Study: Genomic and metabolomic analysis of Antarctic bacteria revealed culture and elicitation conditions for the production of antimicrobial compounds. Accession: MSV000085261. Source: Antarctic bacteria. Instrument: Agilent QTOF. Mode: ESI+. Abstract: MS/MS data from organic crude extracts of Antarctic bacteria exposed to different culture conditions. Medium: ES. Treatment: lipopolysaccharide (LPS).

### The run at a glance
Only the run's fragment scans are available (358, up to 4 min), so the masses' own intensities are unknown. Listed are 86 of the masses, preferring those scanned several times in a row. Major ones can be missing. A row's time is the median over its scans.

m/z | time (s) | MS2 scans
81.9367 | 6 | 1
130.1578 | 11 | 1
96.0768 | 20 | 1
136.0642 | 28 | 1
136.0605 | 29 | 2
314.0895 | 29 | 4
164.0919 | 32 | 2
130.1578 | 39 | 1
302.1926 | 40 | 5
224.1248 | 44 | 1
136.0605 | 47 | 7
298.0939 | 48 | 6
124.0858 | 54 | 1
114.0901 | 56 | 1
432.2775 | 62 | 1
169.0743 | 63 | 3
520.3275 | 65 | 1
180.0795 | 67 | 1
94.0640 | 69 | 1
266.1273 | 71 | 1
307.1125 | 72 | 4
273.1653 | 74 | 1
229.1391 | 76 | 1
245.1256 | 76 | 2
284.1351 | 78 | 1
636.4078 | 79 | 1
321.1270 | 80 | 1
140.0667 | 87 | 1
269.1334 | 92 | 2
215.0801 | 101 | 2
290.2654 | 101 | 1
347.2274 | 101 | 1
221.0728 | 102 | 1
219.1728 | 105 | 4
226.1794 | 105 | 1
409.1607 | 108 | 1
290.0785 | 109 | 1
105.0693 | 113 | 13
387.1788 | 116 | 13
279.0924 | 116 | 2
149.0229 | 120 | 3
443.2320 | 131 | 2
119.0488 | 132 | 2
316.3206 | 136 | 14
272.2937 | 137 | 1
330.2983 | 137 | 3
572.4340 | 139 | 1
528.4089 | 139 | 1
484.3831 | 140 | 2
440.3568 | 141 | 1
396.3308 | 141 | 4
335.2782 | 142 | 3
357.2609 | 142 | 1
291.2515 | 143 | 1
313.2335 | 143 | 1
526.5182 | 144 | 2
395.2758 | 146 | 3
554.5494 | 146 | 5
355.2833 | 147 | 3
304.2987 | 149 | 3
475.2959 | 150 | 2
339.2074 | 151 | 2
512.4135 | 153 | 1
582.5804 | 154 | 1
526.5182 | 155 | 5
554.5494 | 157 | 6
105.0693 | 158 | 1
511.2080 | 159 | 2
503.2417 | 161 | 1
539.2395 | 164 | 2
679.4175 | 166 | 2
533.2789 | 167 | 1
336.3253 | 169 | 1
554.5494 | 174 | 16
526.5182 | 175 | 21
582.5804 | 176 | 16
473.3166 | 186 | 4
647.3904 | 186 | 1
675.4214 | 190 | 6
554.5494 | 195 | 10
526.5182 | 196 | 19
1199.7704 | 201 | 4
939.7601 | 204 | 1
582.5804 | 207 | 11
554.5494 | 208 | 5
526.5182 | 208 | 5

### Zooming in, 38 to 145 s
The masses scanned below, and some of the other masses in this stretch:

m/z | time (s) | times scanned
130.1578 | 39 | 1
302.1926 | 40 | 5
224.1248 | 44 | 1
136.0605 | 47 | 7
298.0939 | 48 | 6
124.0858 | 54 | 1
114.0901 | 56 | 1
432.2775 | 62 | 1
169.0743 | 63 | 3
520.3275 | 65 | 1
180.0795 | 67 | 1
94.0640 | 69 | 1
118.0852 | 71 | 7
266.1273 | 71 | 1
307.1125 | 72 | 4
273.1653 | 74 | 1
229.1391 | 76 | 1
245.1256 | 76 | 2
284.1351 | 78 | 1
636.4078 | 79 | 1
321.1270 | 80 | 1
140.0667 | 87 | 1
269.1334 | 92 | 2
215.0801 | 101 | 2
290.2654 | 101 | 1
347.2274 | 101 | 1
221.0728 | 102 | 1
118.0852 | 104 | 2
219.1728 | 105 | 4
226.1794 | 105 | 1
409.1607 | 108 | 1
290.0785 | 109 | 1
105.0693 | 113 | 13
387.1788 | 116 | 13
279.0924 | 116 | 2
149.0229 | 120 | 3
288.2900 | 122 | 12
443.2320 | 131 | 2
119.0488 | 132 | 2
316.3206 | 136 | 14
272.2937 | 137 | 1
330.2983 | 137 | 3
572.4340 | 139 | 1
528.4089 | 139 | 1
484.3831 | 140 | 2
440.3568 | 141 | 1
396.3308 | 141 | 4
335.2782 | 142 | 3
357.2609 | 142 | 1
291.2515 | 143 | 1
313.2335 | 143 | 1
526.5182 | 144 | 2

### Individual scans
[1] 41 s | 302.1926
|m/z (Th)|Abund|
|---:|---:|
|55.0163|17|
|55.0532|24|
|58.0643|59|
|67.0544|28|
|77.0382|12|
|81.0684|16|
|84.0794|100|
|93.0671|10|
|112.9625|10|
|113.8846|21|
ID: Ion C15H28NO5+, likely [M+H]+ of C15H27NO5; structure open. (p = 0.78).
Peak assignments: 84.0794 = C5H10N+; 81.0684 = C6H9+; 77.0382 = C6H5+; 67.0544 = C5H7+; 58.0643 = C3H8N+; 55.0532 = C4H7+; 55.0163 = C3H3O+
Structure candidates for C15H27NO5 [M+H]+, most likely first: CC1(C)CC(OC(=O)CCC(=O)O)CC(C)(C)N1CCO (0.11); CC1(C)CC(O)CC(C)(C)N1CCOC(=O)CCC(=O)O (0.04); none of these (0.85)

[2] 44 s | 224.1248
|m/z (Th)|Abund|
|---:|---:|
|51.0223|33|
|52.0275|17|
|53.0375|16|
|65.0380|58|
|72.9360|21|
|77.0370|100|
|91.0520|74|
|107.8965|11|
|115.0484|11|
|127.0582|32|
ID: Ion formula C12H18NO3+; adduct and structure open. A better scan would help confirm this. (p = 0.94).
Peak assignments: 77.0370 = C6H5+ (loss of C6H13NO3); 65.0380 = C5H5+ (loss of C7H13NO3); 53.0375 = C4H5+ (loss of C8H13NO3); 51.0223 = C4H3+ (loss of C8H15NO3)

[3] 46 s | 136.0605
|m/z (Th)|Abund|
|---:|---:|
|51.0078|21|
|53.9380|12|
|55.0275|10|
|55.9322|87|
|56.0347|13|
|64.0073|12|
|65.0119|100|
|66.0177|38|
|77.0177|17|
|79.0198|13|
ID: Ion formula C5H6N5+; adduct and structure open. A better scan would help confirm this. Some main peaks are unassigned, so the spectrum may be mixed.

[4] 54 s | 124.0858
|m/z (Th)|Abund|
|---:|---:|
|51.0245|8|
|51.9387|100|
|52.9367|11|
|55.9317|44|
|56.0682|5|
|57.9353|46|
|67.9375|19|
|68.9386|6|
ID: Likely inorganic or metal-containing ion. (p = 0.80)

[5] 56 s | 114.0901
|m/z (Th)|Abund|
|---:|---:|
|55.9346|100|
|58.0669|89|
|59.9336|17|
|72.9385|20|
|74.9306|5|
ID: Ion formula C6H12NO+; adduct and structure open. A better scan would help confirm this. Some main peaks are unassigned, so the spectrum may be mixed.

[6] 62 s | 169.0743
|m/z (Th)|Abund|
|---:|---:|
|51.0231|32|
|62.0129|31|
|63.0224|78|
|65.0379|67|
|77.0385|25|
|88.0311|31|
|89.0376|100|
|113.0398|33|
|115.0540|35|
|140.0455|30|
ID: [M+H]+ of C11H8N2; best candidate, uncertain: Norharman, c1ccc2c(c1)[nH]c1cnccc12. (p = 0.52).
Peak assignments: 115.0540 = C9H7+ (loss of C2H2N2); 113.0398 = C9H5+ (loss of C2H4N2); 89.0376 = C7H5+ (loss of C4H4N2); 77.0385 = C6H5+ (loss of C5H4N2); 65.0379 = C5H5+ (loss of C6H4N2); 63.0224 = C5H3+ (loss of C6H6N2); 51.0231 = C4H3+ (loss of C7H6N2)
Structure candidates for C11H8N2 [M+H]+, most likely first: Norharman, c1ccc2c(c1)[nH]c1cnccc12 (0.52); C1=Cc2c[nH]c3cccc(c23)C=N1 (0.04); none of these (0.44)

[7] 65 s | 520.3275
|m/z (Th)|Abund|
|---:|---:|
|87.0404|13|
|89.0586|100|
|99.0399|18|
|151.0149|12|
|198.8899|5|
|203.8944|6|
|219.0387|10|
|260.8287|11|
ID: [M+NH4]+ of C22H46O12; best candidate, uncertain: undecaethylene glycol, OCCOCCOCCOCCOCCOCCOCCOCCOCCOCCOCCO. (p = 0.53). Likely class: Organooxygen compounds. A better scan would help confirm this.
Peak assignments: 89.0586 = C4H9O2+
Structure candidates for C22H46O12 [M+NH4]+, most likely first: undecaethylene glycol, OCCOCCOCCOCCOCCOCCOCCOCCOCCOCCOCCO (0.53); none of these (0.47)

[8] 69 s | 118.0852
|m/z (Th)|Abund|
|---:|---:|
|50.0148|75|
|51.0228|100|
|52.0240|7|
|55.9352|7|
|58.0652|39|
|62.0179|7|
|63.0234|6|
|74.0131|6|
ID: Best ion formula, uncertain: C5H12NO2+. (p = 0.67). Likely class: Carboxylic acids and derivatives.
Peak assignments: 58.0652 = C3H8N+ (loss of C2H4O2); 51.0228 = C4H3+

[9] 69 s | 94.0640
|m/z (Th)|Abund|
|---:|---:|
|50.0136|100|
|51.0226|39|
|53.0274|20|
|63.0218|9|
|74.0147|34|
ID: [M+H]+ of C6H7N, probably Aniline, Nc1ccccc1. (p = 0.85). Likely class: Benzene and substituted derivatives.
Peak assignments: 63.0218 = C5H3+ (loss of CH5N); 51.0226 = C4H3+ (loss of C2H5N)
Structure candidates for C6H7N [M+H]+, most likely first: Aniline, Nc1ccccc1 (0.85); none of these (0.15)

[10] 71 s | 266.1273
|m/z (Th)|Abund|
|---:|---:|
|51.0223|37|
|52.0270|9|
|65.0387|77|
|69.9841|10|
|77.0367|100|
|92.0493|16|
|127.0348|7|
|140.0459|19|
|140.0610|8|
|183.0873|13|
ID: Ion C16H16N3O+, likely [M+H]+ of C16H15N3O; structure open. (p = 0.71).
Peak assignments: 92.0493 = C6H6N+ (loss of C10H10N2O); 77.0367 = C6H5+ (loss of C10H11N3O); 65.0387 = C5H5+; 51.0223 = C4H3+

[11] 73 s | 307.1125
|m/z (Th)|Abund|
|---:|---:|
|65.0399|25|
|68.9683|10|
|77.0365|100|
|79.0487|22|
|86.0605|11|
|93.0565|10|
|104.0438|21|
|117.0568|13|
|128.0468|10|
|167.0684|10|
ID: Low-mass fragments fit 86.0605 C4H8NO+, 65.0399 C5H5+. Formula: undetermined. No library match.

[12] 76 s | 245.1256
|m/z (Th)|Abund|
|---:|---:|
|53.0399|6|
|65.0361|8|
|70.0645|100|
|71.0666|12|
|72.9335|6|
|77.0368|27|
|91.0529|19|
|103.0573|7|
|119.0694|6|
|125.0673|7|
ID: [M+H]+ of C14H16N2O2; a weak lead is cyclo(L-Phe-D-Pro), O=C1NC(Cc2ccccc2)C(=O)N2CCCC12 or something close to it. (p = 0.68).
Peak assignments: 91.0529 = C7H7+ (loss of C7H10N2O2); 77.0368 = C6H5+ (loss of C8H12N2O2); 70.0645 = C4H8N+ (loss of C10H9NO2); 53.0399 = C4H5+ (loss of C10H12N2O2)

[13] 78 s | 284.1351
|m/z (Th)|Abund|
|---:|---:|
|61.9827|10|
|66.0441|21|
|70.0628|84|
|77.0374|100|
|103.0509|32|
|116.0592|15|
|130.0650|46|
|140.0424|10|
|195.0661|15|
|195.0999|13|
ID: [M+H]+ of C16H17N3O2; a weak lead is cyclo(L-Trp-L-Pro), O=C1NC(Cc2c[nH]c3ccccc23)C(=O)N2CCCC12 or something close to it. A better scan would help confirm this. (p = 0.65).
Peak assignments: 130.0650 = C9H8N+ (loss of C7H10N2O2); 103.0509 = C3H7N2O2+ (loss of C13H11N); 77.0374 = C6H5+

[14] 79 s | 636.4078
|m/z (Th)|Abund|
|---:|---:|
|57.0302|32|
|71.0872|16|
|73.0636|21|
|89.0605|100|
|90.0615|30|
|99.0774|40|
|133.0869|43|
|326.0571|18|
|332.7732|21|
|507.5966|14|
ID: Low-mass fragments fit 89.0605 C4H9O2+. Formula: undetermined. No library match.

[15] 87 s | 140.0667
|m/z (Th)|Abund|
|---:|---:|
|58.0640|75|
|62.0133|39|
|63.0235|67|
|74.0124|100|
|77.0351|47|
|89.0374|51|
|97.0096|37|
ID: Best ion formula, uncertain: C5H11NNaO2+. Another ion of the same compound would help confirm this. (p = 0.53).
Peak assignments: 63.0235 = C5H3+; 58.0640 = C3H8N+ (loss of C2H3NaO2)

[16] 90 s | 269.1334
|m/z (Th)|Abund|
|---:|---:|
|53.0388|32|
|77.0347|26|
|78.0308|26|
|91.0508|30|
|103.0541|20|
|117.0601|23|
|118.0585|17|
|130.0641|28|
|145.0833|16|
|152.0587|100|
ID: Low-mass fragments fit 103.0541 C8H7+, 53.0388 C4H5+. Formula: undetermined. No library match.

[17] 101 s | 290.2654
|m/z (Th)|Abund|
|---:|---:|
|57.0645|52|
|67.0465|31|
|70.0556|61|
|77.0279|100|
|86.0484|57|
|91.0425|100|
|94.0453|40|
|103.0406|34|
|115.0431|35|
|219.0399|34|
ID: Best ion formula, uncertain: C16H36NO3+. A better scan would help confirm this. Some main peaks are unassigned, so the spectrum may be mixed.

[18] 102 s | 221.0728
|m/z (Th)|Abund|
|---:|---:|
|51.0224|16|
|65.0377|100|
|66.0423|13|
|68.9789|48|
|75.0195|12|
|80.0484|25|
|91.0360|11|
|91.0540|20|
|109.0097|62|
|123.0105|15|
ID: Best ion formula, uncertain: C11H13N2OS+. (p = 0.63).
Peak assignments: 109.0097 = C6H5S+ (loss of C5H8N2O); 91.0540 = C7H7+ (loss of C4H6N2OS); 80.0484 = C5H6N+ (loss of C6H7NOS); 68.9789 = C3HS+ (loss of C8H12N2O); 65.0377 = C5H5+ (loss of C6H8N2OS); 51.0224 = C4H3+ (loss of C7H10N2OS)

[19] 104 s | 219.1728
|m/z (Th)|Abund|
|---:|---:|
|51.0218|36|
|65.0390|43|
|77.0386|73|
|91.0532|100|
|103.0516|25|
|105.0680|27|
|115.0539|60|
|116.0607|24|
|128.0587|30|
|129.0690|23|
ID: Ion C15H23O+, likely [M+H]+ of C15H22O; structure open. A better scan would help confirm this. (p = 0.75).
Peak assignments: 115.0539 = C9H7+; 105.0680 = C8H9+ (loss of C7H14O); 91.0532 = C7H7+ (loss of C8H16O); 77.0386 = C6H5+ (loss of C9H18O); 65.0390 = C5H5+ (loss of C10H18O); 51.0218 = C4H3+ (loss of C11H20O)

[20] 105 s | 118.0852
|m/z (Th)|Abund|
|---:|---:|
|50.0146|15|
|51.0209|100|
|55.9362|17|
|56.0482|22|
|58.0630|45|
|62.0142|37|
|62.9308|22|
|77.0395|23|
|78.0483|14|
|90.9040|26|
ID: Ion formula C5H12NO2+; adduct and structure open. A better scan would help confirm this. Some main peaks are unassigned, so the spectrum may be mixed.

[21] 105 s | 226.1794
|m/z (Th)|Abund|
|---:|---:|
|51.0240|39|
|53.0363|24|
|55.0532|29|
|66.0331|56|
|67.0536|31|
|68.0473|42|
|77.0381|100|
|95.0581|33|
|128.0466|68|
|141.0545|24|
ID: Best ion formula, uncertain: C13H24NO2+. Some main peaks are unassigned, so the spectrum may be mixed.

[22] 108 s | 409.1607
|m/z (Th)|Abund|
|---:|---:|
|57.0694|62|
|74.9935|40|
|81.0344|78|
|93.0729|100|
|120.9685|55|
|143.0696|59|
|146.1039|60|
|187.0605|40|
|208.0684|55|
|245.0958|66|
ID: Low-mass fragments fit 81.0344 C5H5O+, 57.0694 C4H9+. Formula: undetermined. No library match.

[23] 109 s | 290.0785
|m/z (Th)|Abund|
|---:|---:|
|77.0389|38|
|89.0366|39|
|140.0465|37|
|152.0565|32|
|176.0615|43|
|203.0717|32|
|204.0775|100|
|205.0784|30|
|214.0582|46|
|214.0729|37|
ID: Best ion formula, uncertain: C18H12NO3+. A better scan would help confirm this.

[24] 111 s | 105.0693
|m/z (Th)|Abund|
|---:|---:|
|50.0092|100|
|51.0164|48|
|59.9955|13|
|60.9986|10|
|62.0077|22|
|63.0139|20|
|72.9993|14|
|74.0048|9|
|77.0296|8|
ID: Ion formula C8H9+; adduct and structure open. Some main peaks are unassigned, so the spectrum may be mixed.

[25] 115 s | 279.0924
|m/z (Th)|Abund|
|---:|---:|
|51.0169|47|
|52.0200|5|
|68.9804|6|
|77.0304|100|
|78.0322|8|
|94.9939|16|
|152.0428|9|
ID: Best ion formula, uncertain: C8H15N4O7+. A better scan would help confirm this. Some main peaks are unassigned, so the spectrum may be mixed.

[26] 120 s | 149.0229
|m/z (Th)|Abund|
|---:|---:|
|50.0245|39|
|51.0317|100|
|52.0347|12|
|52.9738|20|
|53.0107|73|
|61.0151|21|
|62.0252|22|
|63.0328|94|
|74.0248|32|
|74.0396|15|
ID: Best ion formula, uncertain: C8H5O3+. Some main peaks are unassigned, so the spectrum may be mixed.

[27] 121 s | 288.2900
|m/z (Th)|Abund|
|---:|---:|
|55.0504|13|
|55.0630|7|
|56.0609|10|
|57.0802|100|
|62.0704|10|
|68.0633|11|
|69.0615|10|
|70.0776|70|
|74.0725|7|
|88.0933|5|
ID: Ion formula C17H38NO2+; adduct and structure open. A better scan would help confirm this. Some main peaks are unassigned, so the spectrum may be mixed.

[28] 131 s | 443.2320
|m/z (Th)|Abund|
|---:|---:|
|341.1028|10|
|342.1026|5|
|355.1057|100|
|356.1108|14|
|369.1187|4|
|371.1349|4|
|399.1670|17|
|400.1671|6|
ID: Ion formula C28H31N2O3+; adduct and structure open. Some main peaks are unassigned, so the spectrum may be mixed.

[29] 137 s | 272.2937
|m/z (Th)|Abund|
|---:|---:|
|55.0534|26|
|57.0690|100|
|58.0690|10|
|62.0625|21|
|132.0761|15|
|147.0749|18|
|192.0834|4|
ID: Best ion formula, uncertain: C17H38NO+. (p = 0.76).
Peak assignments: 57.0690 = C4H9+; 55.0534 = C4H7+

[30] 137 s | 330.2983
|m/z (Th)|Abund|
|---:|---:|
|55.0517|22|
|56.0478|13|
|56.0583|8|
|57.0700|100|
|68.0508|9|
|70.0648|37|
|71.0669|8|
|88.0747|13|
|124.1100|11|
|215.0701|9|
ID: Ion C19H40NO3+, likely [M+H]+ of C19H39NO3; structure open. (p = 0.86).
Peak assignments: 88.0747 = C4H10NO+; 70.0648 = C4H8N+; 68.0508 = C4H6N+; 57.0700 = C4H9+; 56.0478 = C3H6N+

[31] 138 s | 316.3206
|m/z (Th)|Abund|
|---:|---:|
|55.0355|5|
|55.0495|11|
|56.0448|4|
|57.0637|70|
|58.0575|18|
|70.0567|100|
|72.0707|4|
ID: Ion formula C19H42NO2+; adduct and structure open. A better scan would help confirm this. Some main peaks are unassigned, so the spectrum may be mixed.

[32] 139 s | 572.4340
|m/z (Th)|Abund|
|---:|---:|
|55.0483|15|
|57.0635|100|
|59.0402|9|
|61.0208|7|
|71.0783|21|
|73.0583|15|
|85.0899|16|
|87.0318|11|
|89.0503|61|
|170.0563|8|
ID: Ion formula C28H62NO10+; adduct and structure open. A better scan would help confirm this. Some main peaks are unassigned, so the spectrum may be mixed.

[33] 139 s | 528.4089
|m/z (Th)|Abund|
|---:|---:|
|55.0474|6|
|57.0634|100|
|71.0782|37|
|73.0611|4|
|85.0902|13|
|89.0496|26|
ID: Best ion formula, uncertain: C26H58NO9+. A better scan would help confirm this. Some main peaks are unassigned, so the spectrum may be mixed.

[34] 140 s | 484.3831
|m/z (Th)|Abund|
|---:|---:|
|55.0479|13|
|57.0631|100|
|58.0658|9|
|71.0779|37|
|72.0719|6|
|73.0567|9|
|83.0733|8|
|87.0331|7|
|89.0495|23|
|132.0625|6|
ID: Ion formula C24H54NO8+; adduct and structure open. A better scan would help confirm this. Some main peaks are unassigned, so the spectrum may be mixed.

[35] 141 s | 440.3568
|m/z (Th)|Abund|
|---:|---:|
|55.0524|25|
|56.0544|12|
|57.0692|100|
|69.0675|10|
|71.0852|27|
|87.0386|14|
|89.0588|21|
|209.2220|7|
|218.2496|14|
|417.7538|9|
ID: [M+NH4]+ of C22H46O7; a weak lead is CCCCCCCCCCOCCOCCOCCOCCOCCOCCO or something close to it. A better scan would help confirm this. (p = 0.65).
Peak assignments: 89.0588 = C4H9O2+; 71.0852 = C5H11+; 57.0692 = C4H9+; 55.0524 = C4H7+

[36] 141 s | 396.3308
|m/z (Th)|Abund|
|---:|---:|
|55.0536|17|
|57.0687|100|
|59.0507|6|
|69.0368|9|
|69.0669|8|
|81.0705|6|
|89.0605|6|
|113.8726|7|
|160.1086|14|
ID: Best ion formula, uncertain: C20H46NO6+. (p = 0.68).
Peak assignments: 89.0605 = C4H9O2+; 81.0705 = C6H9+; 57.0687 = C4H9+; 55.0536 = C4H7+
Structure candidates for C20H42O6 [M+NH4]+, most likely first: 2-[2-[2-[2-(2-decoxyethoxy)ethoxy]ethoxy]ethoxy]ethanol, CCCCCCCCCCOCCOCCOCCOCCOCCO (0.16); CCCCC(CC)CCCOCCOCCOCCOCCOCCO (0.06); CCCCCCC(C)CCOCCOCCOCCOCCOCCO (0.04); none of these (0.74)

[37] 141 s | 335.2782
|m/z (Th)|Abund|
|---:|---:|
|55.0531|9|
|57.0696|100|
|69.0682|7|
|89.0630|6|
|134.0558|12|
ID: Best ion formula, uncertain: C18H39O5+. (p = 0.72).
Peak assignments: 69.0682 = C5H9+; 57.0696 = C4H9+; 55.0531 = C4H7+
Structure candidates for C18H38O5 [M+H]+, most likely first: 2-[2-[2-(2-decoxyethoxy)ethoxy]ethoxy]ethanol, CCCCCCCCCCOCCOCCOCCOCCO (0.25); 2-[2-[2-[2-(8-methylnonoxy)ethoxy]ethoxy]ethoxy]ethanol, CC(C)CCCCCCCOCCOCCOCCOCCO (0.04); 2-[2-[2-[2-(3-methylnonoxy)ethoxy]ethoxy]ethoxy]ethanol, CCCCCCC(C)CCOCCOCCOCCOCCO (0.03); none of these (0.68)

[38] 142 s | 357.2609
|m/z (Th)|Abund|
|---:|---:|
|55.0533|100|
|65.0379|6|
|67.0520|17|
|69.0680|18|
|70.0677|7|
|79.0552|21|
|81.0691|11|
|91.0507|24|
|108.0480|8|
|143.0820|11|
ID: Best ion formula, uncertain: C20H37O5+. A better scan would help confirm this. (p = 0.90).
Peak assignments: 81.0691 = C6H9+; 79.0552 = C6H7+; 69.0680 = C5H9+; 65.0379 = C5H5+; 55.0533 = C4H7+

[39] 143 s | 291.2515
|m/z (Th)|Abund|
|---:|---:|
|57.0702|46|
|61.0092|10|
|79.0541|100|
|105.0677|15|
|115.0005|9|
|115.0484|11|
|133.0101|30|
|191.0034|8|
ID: Best ion formula, uncertain: C16H35O4+. A better scan would help confirm this. (p = 0.73).
Peak assignments: 79.0541 = C6H7+; 57.0702 = C4H9+

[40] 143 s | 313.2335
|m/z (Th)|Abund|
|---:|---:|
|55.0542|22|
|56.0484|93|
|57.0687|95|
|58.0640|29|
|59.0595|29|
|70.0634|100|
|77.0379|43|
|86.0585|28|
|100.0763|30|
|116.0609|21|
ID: Low-mass fragments fit 86.0585 C4H8NO+, 70.0634 C4H8N+, 59.0595 C2H7N2+, 58.0640 C3H8N+, 57.0687 C4H9+, 56.0484 C3H6N+, 55.0542 C4H7+. Tentative formulas, best first: C14H29N6O2+ 0.11. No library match.

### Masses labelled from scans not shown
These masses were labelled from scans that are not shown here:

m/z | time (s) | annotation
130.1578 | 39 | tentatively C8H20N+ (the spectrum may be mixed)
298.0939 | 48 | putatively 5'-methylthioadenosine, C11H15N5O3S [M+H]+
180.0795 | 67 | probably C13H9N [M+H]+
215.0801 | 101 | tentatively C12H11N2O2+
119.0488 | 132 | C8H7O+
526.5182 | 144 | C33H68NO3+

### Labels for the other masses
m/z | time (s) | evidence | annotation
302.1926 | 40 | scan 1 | probably C15H27NO5 [M+H]+
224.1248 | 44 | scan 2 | probably C12H18NO3+
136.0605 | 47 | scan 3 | probably C5H6N5+ (the spectrum may be mixed)
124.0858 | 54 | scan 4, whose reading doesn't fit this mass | no label
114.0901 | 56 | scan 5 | probably C6H12NO+ (the spectrum may be mixed)
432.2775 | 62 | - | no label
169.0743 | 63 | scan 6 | tentatively Norharman, C11H8N2 [M+H]+
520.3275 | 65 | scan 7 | tentatively undecaethylene glycol, C22H46O12 [M+NH4]+, usually a lab contaminant
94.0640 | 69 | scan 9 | likely Aniline, C6H7N [M+H]+
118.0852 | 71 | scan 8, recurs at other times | tentatively C5H12NO2+ (perhaps background, or a peak's tail)
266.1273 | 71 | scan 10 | probably C16H15N3O [M+H]+
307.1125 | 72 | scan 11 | no label
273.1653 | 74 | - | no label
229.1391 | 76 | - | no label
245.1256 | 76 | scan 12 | tentatively cyclo(L-Phe-D-Pro) or an isomer, C14H16N2O2 [M+H]+
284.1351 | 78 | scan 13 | tentatively cyclo(L-Trp-L-Pro) or an isomer, C16H17N3O2 [M+H]+
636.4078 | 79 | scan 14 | no label
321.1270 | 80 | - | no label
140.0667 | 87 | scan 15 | tentatively C5H11NNaO2+
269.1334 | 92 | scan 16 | no label
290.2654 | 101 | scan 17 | tentatively C16H36NO3+ (the spectrum may be mixed)
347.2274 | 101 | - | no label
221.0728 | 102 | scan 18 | tentatively C11H13N2OS+
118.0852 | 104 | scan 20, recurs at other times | probably C5H12NO2+ (the spectrum may be mixed) (perhaps background, or a peak's tail)
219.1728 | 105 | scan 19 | probably C15H22O [M+H]+
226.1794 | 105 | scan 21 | tentatively C13H24NO2+ (the spectrum may be mixed)
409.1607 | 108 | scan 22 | no label
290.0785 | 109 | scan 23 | tentatively C18H12NO3+
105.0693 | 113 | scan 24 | probably C8H9+ (the spectrum may be mixed)
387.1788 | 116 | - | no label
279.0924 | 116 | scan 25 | tentatively C8H15N4O7+ (the spectrum may be mixed)
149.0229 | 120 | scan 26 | tentatively C8H5O3+ (the spectrum may be mixed)
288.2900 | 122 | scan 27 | probably C17H38NO2+ (the spectrum may be mixed)
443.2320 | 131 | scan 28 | probably C28H31N2O3+ (the spectrum may be mixed)
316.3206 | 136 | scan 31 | probably C19H42NO2+ (the spectrum may be mixed)
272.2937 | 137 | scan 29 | tentatively C17H38NO+
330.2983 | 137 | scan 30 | probably C19H39NO3 [M+H]+
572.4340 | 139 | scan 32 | probably C28H62NO10+ (the spectrum may be mixed), in a PEG-type series, so probably a contaminant
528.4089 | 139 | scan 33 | tentatively C26H58NO9+ (the spectrum may be mixed), in a PEG-type series, so probably a contaminant
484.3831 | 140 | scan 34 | probably C24H54NO8+ (the spectrum may be mixed), in a PEG-type series, so probably a contaminant
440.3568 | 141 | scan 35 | tentatively CCCCCCCCCCOCCOCCOCCOCCOCCOCCO or an isomer, C22H46O7 [M+NH4]+, usually a lab contaminant
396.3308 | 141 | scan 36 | tentatively C20H46NO6+, in a PEG-type series, so probably a contaminant
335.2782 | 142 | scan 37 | tentatively C18H39O5+
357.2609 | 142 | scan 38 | tentatively C20H37O5+
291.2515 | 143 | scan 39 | tentatively C16H35O4+
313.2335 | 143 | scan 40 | no label